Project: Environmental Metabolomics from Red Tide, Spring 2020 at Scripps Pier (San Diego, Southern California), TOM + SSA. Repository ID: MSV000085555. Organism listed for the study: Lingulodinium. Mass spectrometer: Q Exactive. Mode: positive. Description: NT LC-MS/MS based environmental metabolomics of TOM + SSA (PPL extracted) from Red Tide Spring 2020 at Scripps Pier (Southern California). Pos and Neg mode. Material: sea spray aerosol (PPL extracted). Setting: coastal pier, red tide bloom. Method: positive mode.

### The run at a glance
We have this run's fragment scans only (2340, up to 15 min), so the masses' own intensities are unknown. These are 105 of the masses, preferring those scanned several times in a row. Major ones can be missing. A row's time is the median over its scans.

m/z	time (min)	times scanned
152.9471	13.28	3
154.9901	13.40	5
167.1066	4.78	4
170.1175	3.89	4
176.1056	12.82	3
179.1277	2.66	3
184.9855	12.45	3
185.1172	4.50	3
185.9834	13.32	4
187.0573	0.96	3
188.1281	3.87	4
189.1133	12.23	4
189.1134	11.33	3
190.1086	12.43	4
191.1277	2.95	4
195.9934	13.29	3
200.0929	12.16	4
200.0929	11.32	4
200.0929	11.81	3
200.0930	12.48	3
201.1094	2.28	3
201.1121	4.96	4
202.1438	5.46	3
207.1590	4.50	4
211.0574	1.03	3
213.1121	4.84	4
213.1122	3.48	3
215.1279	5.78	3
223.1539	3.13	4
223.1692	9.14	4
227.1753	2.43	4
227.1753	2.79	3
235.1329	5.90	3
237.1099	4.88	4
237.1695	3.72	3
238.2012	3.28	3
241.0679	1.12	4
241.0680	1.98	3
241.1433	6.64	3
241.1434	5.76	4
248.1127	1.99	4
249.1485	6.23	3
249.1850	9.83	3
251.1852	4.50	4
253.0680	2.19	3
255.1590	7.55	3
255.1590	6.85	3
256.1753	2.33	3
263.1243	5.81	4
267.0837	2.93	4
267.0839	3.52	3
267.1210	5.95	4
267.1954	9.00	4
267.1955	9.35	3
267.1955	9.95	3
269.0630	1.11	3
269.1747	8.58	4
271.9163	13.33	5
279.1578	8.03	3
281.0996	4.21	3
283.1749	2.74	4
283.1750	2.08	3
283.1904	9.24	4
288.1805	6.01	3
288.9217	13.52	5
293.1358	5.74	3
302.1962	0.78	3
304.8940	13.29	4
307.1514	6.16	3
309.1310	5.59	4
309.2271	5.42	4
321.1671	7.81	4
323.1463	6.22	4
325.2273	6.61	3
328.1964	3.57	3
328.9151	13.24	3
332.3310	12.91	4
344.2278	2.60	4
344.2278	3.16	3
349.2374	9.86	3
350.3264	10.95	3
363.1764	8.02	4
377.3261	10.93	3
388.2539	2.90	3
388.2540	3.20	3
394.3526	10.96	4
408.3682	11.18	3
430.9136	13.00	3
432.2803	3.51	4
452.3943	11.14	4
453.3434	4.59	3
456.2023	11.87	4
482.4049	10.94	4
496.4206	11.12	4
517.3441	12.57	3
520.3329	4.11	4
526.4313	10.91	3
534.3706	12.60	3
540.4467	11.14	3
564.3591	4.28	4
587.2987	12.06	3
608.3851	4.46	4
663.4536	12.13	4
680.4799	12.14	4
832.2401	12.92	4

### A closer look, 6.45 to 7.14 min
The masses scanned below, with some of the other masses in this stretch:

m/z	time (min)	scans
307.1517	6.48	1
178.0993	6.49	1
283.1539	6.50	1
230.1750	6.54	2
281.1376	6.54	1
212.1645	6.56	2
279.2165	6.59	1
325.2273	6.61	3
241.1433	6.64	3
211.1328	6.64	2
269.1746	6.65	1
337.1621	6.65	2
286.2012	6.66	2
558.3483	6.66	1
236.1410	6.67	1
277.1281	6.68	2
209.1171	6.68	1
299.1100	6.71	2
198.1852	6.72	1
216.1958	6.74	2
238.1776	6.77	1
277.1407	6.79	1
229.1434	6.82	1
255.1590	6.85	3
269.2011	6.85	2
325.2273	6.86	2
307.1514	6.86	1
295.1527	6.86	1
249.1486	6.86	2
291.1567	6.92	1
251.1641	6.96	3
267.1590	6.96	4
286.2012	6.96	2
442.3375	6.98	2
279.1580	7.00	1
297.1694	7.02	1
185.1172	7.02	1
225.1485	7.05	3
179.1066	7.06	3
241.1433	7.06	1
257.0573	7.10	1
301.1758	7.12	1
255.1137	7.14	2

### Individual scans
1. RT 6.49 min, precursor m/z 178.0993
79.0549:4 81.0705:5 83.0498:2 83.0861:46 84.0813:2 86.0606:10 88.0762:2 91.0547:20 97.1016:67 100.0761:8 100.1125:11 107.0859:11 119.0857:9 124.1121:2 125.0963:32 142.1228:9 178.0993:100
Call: Tentatively 8-chlorooctanamide, NC(=O)CCCCCCCCl (C8H16ClNO, [M+H]+). Likely class: Fatty Acyls.
Chance of each structure for C8H16ClNO [M+H]+:
8-chlorooctanamide, NC(=O)CCCCCCCCl, p=0.64
not listed, p=0.36
Peak formulas, by exact mass:
178.0993 C8H17ClNO+ precursor
142.1228 C8H16NO+ (loss of HCl)
100.1125 C6H14N+ (loss of C2H3ClO)
100.0761 C5H10NO+ (loss of C3H7Cl)
97.1016 C7H13+ (loss of CH4ClNO)
86.0606 C4H8NO+ (loss of C4H9Cl)
83.0861 C6H11+ (loss of C2H6ClNO)
81.0705 C6H9+
79.0549 C6H7+

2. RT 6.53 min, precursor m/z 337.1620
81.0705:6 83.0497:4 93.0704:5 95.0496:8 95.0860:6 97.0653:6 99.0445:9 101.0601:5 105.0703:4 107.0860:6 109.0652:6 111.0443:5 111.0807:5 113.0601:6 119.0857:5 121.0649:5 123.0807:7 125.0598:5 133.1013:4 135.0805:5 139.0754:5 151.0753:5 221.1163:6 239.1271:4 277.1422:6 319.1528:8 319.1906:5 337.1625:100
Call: Tentative composition C16H26NaO6+.
Peak formulas, by exact mass:
337.1625 C16H26NaO6+ precursor
319.1528 C16H24NaO5+ (loss of H2O)
277.1422 C14H22NaO4+ (loss of C2H4O2)
221.1163 C11H18NaO3+
151.0753 C9H11O2+
139.0754 C8H11O2+
125.0598 C7H9O2+
121.0649 C8H9O+
119.0857 C9H11+
113.0601 C6H9O2+
111.0807 C7H11O+
111.0443 C6H7O2+
109.0652 C7H9O+
107.0860 C8H11+
105.0703 C8H9+
101.0601 C5H9O2+
99.0445 C5H7O2+
97.0653 C6H9O+
95.0860 C7H11+
95.0496 C6H7O+
93.0704 C7H9+
83.0497 C5H7O+
81.0705 C6H9+

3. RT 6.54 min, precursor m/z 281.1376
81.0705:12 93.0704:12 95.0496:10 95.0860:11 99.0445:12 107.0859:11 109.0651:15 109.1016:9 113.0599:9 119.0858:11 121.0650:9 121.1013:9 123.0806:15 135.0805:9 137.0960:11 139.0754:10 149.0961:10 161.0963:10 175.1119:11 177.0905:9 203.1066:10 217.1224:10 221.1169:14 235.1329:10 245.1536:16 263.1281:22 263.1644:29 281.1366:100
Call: Precursor loses H2O to 263.1281, CH2O2 to 235.1329, C2H4O2 to 221.1169, C6H10O5 to 119.0858. By mass alone: 149.0961 C10H13O+, 121.0650 C8H9O+, 119.0858 C9H11+, 113.0599 C6H9O2+, 109.1016 C8H13+, 109.0651 C7H9O+, 107.0859 C8H11+, 99.0445 C5H7O2+, 95.0860 C7H11+, 95.0496 C6H7O+, 93.0704 C7H9+, 81.0705 C6H9+.

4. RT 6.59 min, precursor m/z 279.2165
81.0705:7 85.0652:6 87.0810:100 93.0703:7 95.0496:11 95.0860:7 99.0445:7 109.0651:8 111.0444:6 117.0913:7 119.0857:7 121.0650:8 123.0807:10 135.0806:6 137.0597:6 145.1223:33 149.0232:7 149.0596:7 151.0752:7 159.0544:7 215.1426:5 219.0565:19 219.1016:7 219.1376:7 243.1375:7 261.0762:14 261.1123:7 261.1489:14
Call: Ion C14H31O5+, likely [M+H]+ of C14H30O5; structure open. Likely class: Organooxygen compounds.
Chance of each structure for C14H30O5 [M+H]+:
CCOCC(C)OCC(C)OCC(C)OCC(C)O, p=0.37
2-[2-[2-(2-ethoxypropoxy)propoxy]propoxy]propan-1-ol, CCOC(C)COC(C)COC(C)COC(C)CO, p=0.11
not listed, p=0.52
Peak formulas, by exact mass:
145.1223 C8H17O2+
121.0650 C8H9O+
119.0857 C9H11+
117.0913 C6H13O2+
111.0444 C6H7O2+
109.0651 C7H9O+
99.0445 C5H7O2+
95.0860 C7H11+
95.0496 C6H7O+
93.0703 C7H9+
87.0810 C5H11O+
85.0652 C5H9O+
81.0705 C6H9+

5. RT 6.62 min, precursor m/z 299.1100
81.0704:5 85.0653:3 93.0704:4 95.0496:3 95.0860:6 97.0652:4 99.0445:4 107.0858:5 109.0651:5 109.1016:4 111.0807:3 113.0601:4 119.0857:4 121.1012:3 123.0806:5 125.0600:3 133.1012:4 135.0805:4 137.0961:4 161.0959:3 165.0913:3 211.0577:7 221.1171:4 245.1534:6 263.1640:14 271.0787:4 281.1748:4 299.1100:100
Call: Tentative composition C12H20NaO7+.
Peak formulas, by exact mass:
299.1100 C12H20NaO7+ precursor
271.0787 C10H16NaO7+ (loss of C2H4)
211.0577 C8H12NaO5+ (loss of C4H8O2)
165.0913 C10H13O2+
161.0959 C11H13O+
125.0600 C7H9O2+
119.0857 C9H11+
113.0601 C6H9O2+
111.0807 C7H11O+
109.1016 C8H13+
109.0651 C7H9O+
107.0858 C8H11+
99.0445 C5H7O2+
97.0652 C6H9O+
95.0860 C7H11+
95.0496 C6H7O+
93.0704 C7H9+
85.0653 C5H9O+
81.0704 C6H9+

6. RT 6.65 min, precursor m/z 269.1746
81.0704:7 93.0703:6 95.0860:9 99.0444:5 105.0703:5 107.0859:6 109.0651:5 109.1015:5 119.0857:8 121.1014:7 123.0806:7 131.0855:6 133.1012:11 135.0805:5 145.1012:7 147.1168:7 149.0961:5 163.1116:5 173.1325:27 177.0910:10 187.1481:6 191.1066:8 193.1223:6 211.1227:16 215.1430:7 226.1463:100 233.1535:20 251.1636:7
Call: Ion C15H25O4+, likely [M+H]+ of C15H24O4; structure open. Much of the strong signal is not assigned to this ion.

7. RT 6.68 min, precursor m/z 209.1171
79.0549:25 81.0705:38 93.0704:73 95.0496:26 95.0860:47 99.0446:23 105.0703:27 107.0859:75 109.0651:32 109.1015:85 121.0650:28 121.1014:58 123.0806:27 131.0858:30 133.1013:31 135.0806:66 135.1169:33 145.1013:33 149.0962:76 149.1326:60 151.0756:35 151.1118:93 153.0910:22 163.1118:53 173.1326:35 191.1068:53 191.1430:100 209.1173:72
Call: The ion is C12H17O3+.
Peak formulas, by exact mass:
209.1173 C12H17O3+ precursor
191.1068 C12H15O2+ (loss of H2O)
163.1118 C11H15O+ (loss of CH2O2)
153.0910 C9H13O2+ (loss of C3H4O)
151.1118 C10H15O+ (loss of C2H2O2)
151.0756 C9H11O2+ (loss of C3H6O)
149.0962 C10H13O+ (loss of C2H4O2)
145.1013 C11H13+ (loss of CH2O2 + H2O)
135.1169 C10H15+ (loss of C2H2O3)
131.0858 C10H11+ (loss of C2H6O3)
121.0650 C8H9O+ (loss of C4H8O2)
109.1015 C8H13+
109.0651 C7H9O+
107.0859 C8H11+
105.0703 C8H9+
99.0446 C5H7O2+
95.0860 C7H11+
95.0496 C6H7O+
93.0704 C7H9+
81.0705 C6H9+
79.0549 C6H7+

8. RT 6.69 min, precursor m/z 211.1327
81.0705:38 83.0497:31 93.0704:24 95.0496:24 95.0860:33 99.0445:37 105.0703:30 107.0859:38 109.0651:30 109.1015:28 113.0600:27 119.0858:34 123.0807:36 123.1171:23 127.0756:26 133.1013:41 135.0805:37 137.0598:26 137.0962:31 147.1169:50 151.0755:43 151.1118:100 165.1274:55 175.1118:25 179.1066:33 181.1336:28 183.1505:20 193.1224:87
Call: Precursor loses H2O to 193.1224, CH2O2 to 165.1274, C2H4O2 to 151.1118, CH2O2 + H2O to 147.1169. By mass alone: 165.1274 C11H17O+, 151.1118 C10H15O+, 147.1169 C11H15+, 127.0756 C7H11O2+, 123.1171 C9H15+, 119.0858 C9H11+, 113.0600 C6H9O2+, 109.1015 C8H13+, 109.0651 C7H9O+, 107.0859 C8H11+, 105.0703 C8H9+, 99.0445 C5H7O2+, 95.0860 C7H11+, 95.0496 C6H7O+, 93.0704 C7H9+, 83.0497 C5H7O+, 81.0705 C6H9+.

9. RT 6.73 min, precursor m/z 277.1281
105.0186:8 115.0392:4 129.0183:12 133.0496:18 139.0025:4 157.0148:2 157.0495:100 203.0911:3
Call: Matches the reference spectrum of Triethyl citrate. Formula C12H20O7, ion [M+H]+, structure CCOC(=O)CC(O)(CC(=O)OCC)C(=O)OCC.
Peak formulas, by exact mass:
203.0911 C9H15O5+ (loss of C3H6O2)
157.0495 C7H9O4+
133.0496 C5H9O4+
129.0183 C5H5O4+
115.0392 C5H7O3+
105.0186 C3H5O4+

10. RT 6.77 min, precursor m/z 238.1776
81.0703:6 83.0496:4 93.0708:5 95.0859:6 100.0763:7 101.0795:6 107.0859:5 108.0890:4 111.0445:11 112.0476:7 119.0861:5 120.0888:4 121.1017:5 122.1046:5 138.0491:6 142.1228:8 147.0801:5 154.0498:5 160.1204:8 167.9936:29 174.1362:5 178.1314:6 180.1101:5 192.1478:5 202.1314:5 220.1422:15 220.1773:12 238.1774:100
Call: The ion is C12H25NNaO2+. Another ion of the same compound would help confirm this.

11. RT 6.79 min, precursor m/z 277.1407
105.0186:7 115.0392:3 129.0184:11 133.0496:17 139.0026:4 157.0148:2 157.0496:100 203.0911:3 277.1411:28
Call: Tentative composition C14H22NaO4+. Another ion of the same compound would help confirm this.
Peak formulas, by exact mass:
277.1411 C14H22NaO4+ precursor
157.0496 C7H9O4+
133.0496 C5H9O4+
129.0184 C5H5O4+
105.0186 C3H5O4+

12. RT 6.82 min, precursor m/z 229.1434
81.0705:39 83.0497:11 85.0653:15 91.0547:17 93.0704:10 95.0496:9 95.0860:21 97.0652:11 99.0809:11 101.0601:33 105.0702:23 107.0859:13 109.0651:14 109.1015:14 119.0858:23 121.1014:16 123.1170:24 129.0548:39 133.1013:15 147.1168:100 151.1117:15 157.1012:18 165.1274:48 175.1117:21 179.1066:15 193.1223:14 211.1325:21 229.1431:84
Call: Probably FA 12:2;O2, C12H20O4, as [M+H]+.
Peak formulas, by exact mass:
229.1431 C12H21O4+ precursor
211.1325 C12H19O3+ (loss of H2O)
193.1223 C12H17O2+ (loss of 2 H2O)
179.1066 C11H15O2+
175.1117 C12H15O+ (loss of 3 H2O)
165.1274 C11H17O+ (loss of CH2O2 + H2O)
157.1012 C12H13+
151.1117 C10H15O+ (loss of C2H6O3)
147.1168 C11H15+
129.0548 C6H9O3+
123.1170 C9H15+
119.0858 C9H11+
109.1015 C8H13+
109.0651 C7H9O+
107.0859 C8H11+
105.0702 C8H9+
101.0601 C5H9O2+
99.0809 C6H11O+
97.0652 C6H9O+
95.0860 C7H11+
95.0496 C6H7O+
93.0704 C7H9+
91.0547 C7H7+
85.0653 C5H9O+
83.0497 C5H7O+
81.0705 C6H9+

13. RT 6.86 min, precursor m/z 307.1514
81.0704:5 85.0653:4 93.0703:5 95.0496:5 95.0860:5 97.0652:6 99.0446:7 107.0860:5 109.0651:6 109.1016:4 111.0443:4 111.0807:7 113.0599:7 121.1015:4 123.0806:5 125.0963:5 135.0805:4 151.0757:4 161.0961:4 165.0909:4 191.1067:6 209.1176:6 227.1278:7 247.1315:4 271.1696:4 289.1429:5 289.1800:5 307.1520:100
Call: Ion C15H24NaO5+, likely [M+Na]+ of C15H24O5; structure open.
Peak formulas, by exact mass:
307.1520 C15H24NaO5+ precursor
247.1315 C13H20NaO3+ (loss of C2H4O2)
227.1278 C12H19O4+ (loss of C3H5NaO)
209.1176 C12H17O3+ (loss of C3H7NaO2)
191.1067 C12H15O2+
165.0909 C10H13O2+
161.0961 C11H13O+
151.0757 C9H11O2+
125.0963 C8H13O+
113.0599 C6H9O2+
111.0807 C7H11O+
111.0443 C6H7O2+
109.1016 C8H13+
109.0651 C7H9O+
107.0860 C8H11+
99.0446 C5H7O2+
97.0652 C6H9O+
95.0860 C7H11+
95.0496 C6H7O+
93.0703 C7H9+
85.0653 C5H9O+
81.0704 C6H9+

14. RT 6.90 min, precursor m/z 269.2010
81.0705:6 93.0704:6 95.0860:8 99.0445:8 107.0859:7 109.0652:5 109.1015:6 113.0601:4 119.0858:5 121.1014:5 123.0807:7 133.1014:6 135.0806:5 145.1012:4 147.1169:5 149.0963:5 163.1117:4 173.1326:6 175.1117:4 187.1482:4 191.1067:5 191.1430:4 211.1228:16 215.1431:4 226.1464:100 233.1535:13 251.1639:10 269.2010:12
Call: Candidate ion formulas, none certain: C18H25N2+, score 0.69. The first would be C18H24N2 as [M+H]+. If C18H25N2+: fragment formulas: 211.1228 C14H15N2+, 187.1482 C14H19+, 173.1326 C13H17+, 147.1169 C11H15+, 145.1012 C11H13+, 119.0858 C9H11+, 109.1015 C8H13+, 107.0859 C8H11+, 95.0860 C7H11+, 93.0704 C7H9+, 81.0705 C6H9+.

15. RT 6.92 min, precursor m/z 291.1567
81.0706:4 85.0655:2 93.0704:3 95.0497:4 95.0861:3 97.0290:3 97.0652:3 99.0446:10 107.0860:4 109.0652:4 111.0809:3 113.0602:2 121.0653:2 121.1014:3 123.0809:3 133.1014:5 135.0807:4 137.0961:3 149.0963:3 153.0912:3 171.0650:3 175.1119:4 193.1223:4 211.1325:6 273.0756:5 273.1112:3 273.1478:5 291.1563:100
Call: Ion C15H24NaO4+, likely [M+Na]+ of C15H24O4; structure open.
Peak formulas, by exact mass:
291.1563 C15H24NaO4+ precursor
273.1478 C15H22NaO3+ (loss of H2O)
211.1325 C12H19O3+ (loss of C3H5NaO)
193.1223 C12H17O2+ (loss of C3H7NaO2)
175.1119 C12H15O+
171.0650 C8H11O4+
153.0912 C9H13O2+
149.0963 C10H13O+
121.0653 C8H9O+
113.0602 C6H9O2+
111.0809 C7H11O+
109.0652 C7H9O+
107.0860 C8H11+
99.0446 C5H7O2+
97.0652 C6H9O+
97.0290 C5H5O2+
95.0861 C7H11+
95.0497 C6H7O+
93.0704 C7H9+
85.0655 C5H9O+
81.0706 C6H9+

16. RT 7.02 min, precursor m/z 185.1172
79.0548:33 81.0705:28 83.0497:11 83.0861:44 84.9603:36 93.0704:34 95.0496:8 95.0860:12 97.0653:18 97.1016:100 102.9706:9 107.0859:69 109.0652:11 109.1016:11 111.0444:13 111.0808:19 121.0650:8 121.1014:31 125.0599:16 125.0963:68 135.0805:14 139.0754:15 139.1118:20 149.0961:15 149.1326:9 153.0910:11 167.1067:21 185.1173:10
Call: Tentatively COC(=O)CCCCCCCC(=O)O (C10H18O4, [M+H-H2O]+).
Chance of each structure for C10H18O4 [M+H-H2O]+:
COC(=O)CCCCCCCC(=O)O, p=0.56
Sebacic acid, O=C(O)CCCCCCCCC(=O)O, p=0.06
not listed, p=0.38
Peak formulas, by exact mass:
185.1173 C10H17O3+ precursor
167.1067 C10H15O2+ (loss of H2O)
153.0910 C9H13O2+ (loss of CH4O)
149.0961 C10H13O+ (loss of 2 H2O)
139.1118 C9H15O+ (loss of CH2O2)
139.0754 C8H11O2+ (loss of C2H6O)
125.0963 C8H13O+ (loss of C2H4O2)
125.0599 C7H9O2+ (loss of C3H8O)
121.0650 C8H9O+
111.0808 C7H11O+ (loss of C3H6O2)
111.0444 C6H7O2+ (loss of C4H10O)
109.1016 C8H13+ (loss of C2H4O3)
109.0652 C7H9O+ (loss of C3H8O2)
107.0859 C8H11+ (loss of C2H6O3)
97.1016 C7H13+ (loss of C3H4O3)
97.0653 C6H9O+ (loss of C4H8O2)
95.0860 C7H11+ (loss of C3H6O3)
95.0496 C6H7O+ (loss of C4H10O2)
93.0704 C7H9+ (loss of C3H8O3)
83.0861 C6H11+
83.0497 C5H7O+
81.0705 C6H9+
79.0548 C6H7+

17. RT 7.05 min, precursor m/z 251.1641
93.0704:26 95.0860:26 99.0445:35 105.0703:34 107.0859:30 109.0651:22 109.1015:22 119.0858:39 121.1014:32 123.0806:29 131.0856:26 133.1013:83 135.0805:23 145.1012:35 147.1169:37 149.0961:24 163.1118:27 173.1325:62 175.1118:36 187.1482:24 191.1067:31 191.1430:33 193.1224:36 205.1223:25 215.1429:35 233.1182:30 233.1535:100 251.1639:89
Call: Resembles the [M+H-H2O]+ spectrum of Walleminone (C=C1CC(O)C(O)C(C)C(=O)CC2C1CC2(C)C, m/z 235.1693); the precursor differs by +O. Ion formula C15H23O3+. Likely change: an extra oxygen (hydroxylated or oxidized form). Treat the relationship as a lead only.
Peak formulas, by exact mass:
251.1639 C15H23O3+ precursor
233.1535 C15H21O2+ (loss of H2O)
215.1429 C15H19O+ (loss of 2 H2O)
193.1224 C12H17O2+ (loss of C3H6O)
191.1430 C13H19O+ (loss of C2H4O2)
191.1067 C12H15O2+ (loss of C3H8O)
175.1118 C12H15O+ (loss of C3H8O2)
173.1325 C13H17+ (loss of C2H6O3)
163.1118 C11H15O+ (loss of C4H8O2)
149.0961 C10H13O+
147.1169 C11H15+
145.1012 C11H13+
131.0856 C10H11+
119.0858 C9H11+
109.1015 C8H13+
109.0651 C7H9O+
107.0859 C8H11+
105.0703 C8H9+
99.0445 C5H7O2+
95.0860 C7H11+
93.0704 C7H9+

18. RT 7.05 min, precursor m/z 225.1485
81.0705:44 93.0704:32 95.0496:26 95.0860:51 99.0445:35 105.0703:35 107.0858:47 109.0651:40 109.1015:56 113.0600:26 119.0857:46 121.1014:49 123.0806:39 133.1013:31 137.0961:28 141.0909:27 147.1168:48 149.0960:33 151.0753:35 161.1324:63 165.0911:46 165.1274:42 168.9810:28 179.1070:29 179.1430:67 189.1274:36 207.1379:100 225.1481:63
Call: Ion C13H21O3+, likely [M+H]+ of C13H20O3; structure open.
Peak formulas, by exact mass:
225.1481 C13H21O3+ precursor
207.1379 C13H19O2+ (loss of H2O)
189.1274 C13H17O+ (loss of 2 H2O)
179.1430 C12H19O+ (loss of CH2O2)
179.1070 C11H15O2+ (loss of C2H6O)
165.1274 C11H17O+ (loss of C2H4O2)
165.0911 C10H13O2+ (loss of C3H8O)
161.1324 C12H17+ (loss of CH2O2 + H2O)
151.0753 C9H11O2+ (loss of C4H10O)
149.0960 C10H13O+ (loss of C3H8O2)
147.1168 C11H15+ (loss of C2H6O3)
141.0909 C8H13O2+ (loss of C5H8O)
119.0857 C9H11+
113.0600 C6H9O2+
109.1015 C8H13+
109.0651 C7H9O+
107.0858 C8H11+
105.0703 C8H9+
99.0445 C5H7O2+
95.0860 C7H11+
95.0496 C6H7O+
93.0704 C7H9+
81.0705 C6H9+

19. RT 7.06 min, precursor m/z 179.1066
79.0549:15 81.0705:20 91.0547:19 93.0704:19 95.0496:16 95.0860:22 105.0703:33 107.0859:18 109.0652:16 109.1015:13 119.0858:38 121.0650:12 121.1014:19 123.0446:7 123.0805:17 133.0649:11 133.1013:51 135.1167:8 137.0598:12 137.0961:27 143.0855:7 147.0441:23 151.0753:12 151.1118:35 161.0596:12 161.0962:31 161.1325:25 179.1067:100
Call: The ion is C11H15O2+.
Peak formulas, by exact mass:
179.1067 C11H15O2+ precursor
161.0962 C11H13O+ (loss of H2O)
151.1118 C10H15O+ (loss of CO)
151.0753 C9H11O2+ (loss of C2H4)
143.0855 C11H11+ (loss of 2 H2O)
137.0598 C8H9O2+ (loss of C3H6)
135.1167 C10H15+ (loss of CO2)
133.0649 C9H9O+ (loss of C2H6O)
123.0446 C7H7O2+ (loss of C4H8)
121.0650 C8H9O+ (loss of C3H6O)
119.0858 C9H11+ (loss of C2H4O2)
109.1015 C8H13+ (loss of C3H2O2)
109.0652 C7H9O+ (loss of C4H6O)
107.0859 C8H11+ (loss of C3H4O2)
105.0703 C8H9+ (loss of C3H6O2)
95.0860 C7H11+ (loss of C4H4O2)
95.0496 C6H7O+ (loss of C5H8O)
93.0704 C7H9+ (loss of C4H6O2)
91.0547 C7H7+ (loss of C4H8O2)
81.0705 C6H9+ (loss of C5H6O2)
79.0549 C6H7+

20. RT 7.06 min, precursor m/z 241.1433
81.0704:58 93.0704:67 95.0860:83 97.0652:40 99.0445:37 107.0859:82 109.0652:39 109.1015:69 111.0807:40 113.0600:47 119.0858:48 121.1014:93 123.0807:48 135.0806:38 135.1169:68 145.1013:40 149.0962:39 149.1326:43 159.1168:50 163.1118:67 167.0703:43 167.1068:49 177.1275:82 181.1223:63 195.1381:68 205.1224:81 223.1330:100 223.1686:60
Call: Ion C13H21O4+, likely [M+H]+ of C13H20O4; structure open.
Peak formulas, by exact mass:
223.1330 C13H19O3+ (loss of H2O)
205.1224 C13H17O2+ (loss of 2 H2O)
195.1381 C12H19O2+ (loss of CH2O2)
181.1223 C11H17O2+ (loss of C2H4O2)
177.1275 C12H17O+ (loss of CH2O2 + H2O)
167.1068 C10H15O2+ (loss of C3H6O2)
167.0703 C9H11O3+ (loss of C4H10O)
163.1118 C11H15O+ (loss of C2H6O3)
159.1168 C12H15+
149.1326 C11H17+ (loss of C2H4O4)
149.0962 C10H13O+ (loss of C3H8O3)
145.1013 C11H13+
135.1169 C10H15+
119.0858 C9H11+
113.0600 C6H9O2+
111.0807 C7H11O+
109.1015 C8H13+
109.0652 C7H9O+
107.0859 C8H11+
99.0445 C5H7O2+
97.0652 C6H9O+
95.0860 C7H11+
93.0704 C7H9+
81.0704 C6H9+

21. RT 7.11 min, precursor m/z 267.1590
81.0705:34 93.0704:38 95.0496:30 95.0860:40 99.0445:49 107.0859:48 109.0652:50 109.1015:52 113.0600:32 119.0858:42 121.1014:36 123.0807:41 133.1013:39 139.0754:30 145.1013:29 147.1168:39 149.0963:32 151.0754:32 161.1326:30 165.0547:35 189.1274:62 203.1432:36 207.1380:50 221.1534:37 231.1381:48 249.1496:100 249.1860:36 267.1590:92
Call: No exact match. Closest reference: artemisinin, CC1CCC2C(C)C(=O)OC3OC4(C)CCC1C32OO4 ([M+H-H2O]+ 265.1434), shifted by +2.0157 (+H2). Ion formula C15H23O4+. Treat the relationship as a lead only.
Peak formulas, by exact mass:
267.1590 C15H23O4+ precursor
249.1496 C15H21O3+ (loss of H2O)
231.1381 C15H19O2+ (loss of 2 H2O)
221.1534 C14H21O2+ (loss of CH2O2)
207.1380 C13H19O2+ (loss of C2H4O2)
203.1432 C14H19O+ (loss of CH2O2 + H2O)
189.1274 C13H17O+ (loss of C2H6O3)
161.1326 C12H17+
151.0754 C9H11O2+
149.0963 C10H13O+
147.1168 C11H15+
145.1013 C11H13+
119.0858 C9H11+
109.1015 C8H13+
109.0652 C7H9O+
107.0859 C8H11+
99.0445 C5H7O2+
95.0860 C7H11+
95.0496 C6H7O+
93.0704 C7H9+
81.0705 C6H9+

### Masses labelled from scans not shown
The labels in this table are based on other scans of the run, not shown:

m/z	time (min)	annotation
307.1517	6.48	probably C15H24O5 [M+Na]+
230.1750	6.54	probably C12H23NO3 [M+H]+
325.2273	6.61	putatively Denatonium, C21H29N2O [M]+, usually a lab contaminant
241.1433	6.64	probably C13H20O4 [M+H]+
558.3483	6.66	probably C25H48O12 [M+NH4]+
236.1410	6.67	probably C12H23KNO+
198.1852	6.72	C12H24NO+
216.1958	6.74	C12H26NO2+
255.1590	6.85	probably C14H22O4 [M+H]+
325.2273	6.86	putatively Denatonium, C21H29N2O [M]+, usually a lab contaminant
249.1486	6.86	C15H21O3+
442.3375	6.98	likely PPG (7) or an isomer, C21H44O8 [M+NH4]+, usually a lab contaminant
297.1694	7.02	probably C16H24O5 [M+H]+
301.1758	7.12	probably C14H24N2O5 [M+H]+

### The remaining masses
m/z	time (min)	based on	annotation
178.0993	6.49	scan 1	tentatively 8-chlorooctanamide, C8H16ClNO [M+H]+
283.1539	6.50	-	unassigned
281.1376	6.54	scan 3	unassigned
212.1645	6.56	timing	probably [M+H-H2O]+ of the molecule that gives 230.1750 (C12H23NO3)
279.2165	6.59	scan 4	probably C14H30O5 [M+H]+
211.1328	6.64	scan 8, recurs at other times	unassigned (perhaps background, or a peak's tail)
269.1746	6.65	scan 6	probably C15H24O4 [M+H]+ (the spectrum may be mixed)
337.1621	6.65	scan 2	tentatively C16H26NaO6+
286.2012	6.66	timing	probably [M+NH4]+ of the molecule that gives 269.1746 (C15H24O4)
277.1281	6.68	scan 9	putatively Triethyl citrate, C12H20O7 [M+H]+, usually a lab contaminant
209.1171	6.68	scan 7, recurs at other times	C12H17O3+ (perhaps background, or a peak's tail)
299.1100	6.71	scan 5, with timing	probably [M+Na]+ of the molecule that gives 277.1281 (putatively Triethyl citrate), usually a lab contaminant
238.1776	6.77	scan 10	probably C12H25NNaO2+
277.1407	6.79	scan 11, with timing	probably [M+Na]+ of the molecule that gives 255.1590 (C14H22O4)
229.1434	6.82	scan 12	likely FA 12:2;O2, C12H20O4 [M+H]+
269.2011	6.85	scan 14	unassigned
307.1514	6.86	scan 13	probably C15H24O5 [M+Na]+
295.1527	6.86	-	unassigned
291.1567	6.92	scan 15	probably C15H24O4 [M+Na]+
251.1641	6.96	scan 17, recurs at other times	C15H23O3+ (perhaps background, or a peak's tail)
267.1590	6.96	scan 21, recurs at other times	C15H23O4+ (perhaps background, or a peak's tail)
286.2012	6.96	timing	probably [M+NH4]+ of the molecule that gives 291.1567 (C15H24O4)
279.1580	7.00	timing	probably [M+H-H2O]+ of the molecule that gives 297.1694 (C16H24O5)
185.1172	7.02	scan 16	tentatively COC(=O)CCCCCCCC(=O)O, C10H18O4 [M+H-H2O]+
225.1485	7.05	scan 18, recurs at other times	probably C13H20O3 [M+H]+ (perhaps background, or a peak's tail)
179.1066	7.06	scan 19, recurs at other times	C11H15O2+ (perhaps background, or a peak's tail)
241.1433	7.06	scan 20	probably C13H20O4 [M+H]+
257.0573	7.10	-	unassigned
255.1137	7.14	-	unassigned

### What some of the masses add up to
- At 6.54 min, 2 masses probably come from one molecule, C12H23NO3: 230.1750 [M+H]+ and 212.1645 [M+H-H2O]+.
- At 6.65 min, 2 masses probably come from one molecule, C15H24O4: 269.1746 [M+H]+ and 286.2012 [M+NH4]+.
- At 6.68 min, 2 masses probably come from one molecule, putatively Triethyl citrate (C12H20O7), usually a lab contaminant: 277.1281 [M+H]+ and 299.1100 [M+Na]+.
- At 6.85 min, 2 masses probably come from one molecule, C14H22O4: 255.1590 [M+H]+ and 277.1407 [M+Na]+.
- At 6.92 min, 2 masses probably come from one molecule, C15H24O4: 291.1567 [M+Na]+ and 286.2012 [M+NH4]+.
- At 7.02 min, 2 masses probably come from one molecule, C16H24O5: 297.1694 [M+H]+ and 279.1580 [M+H-H2O]+.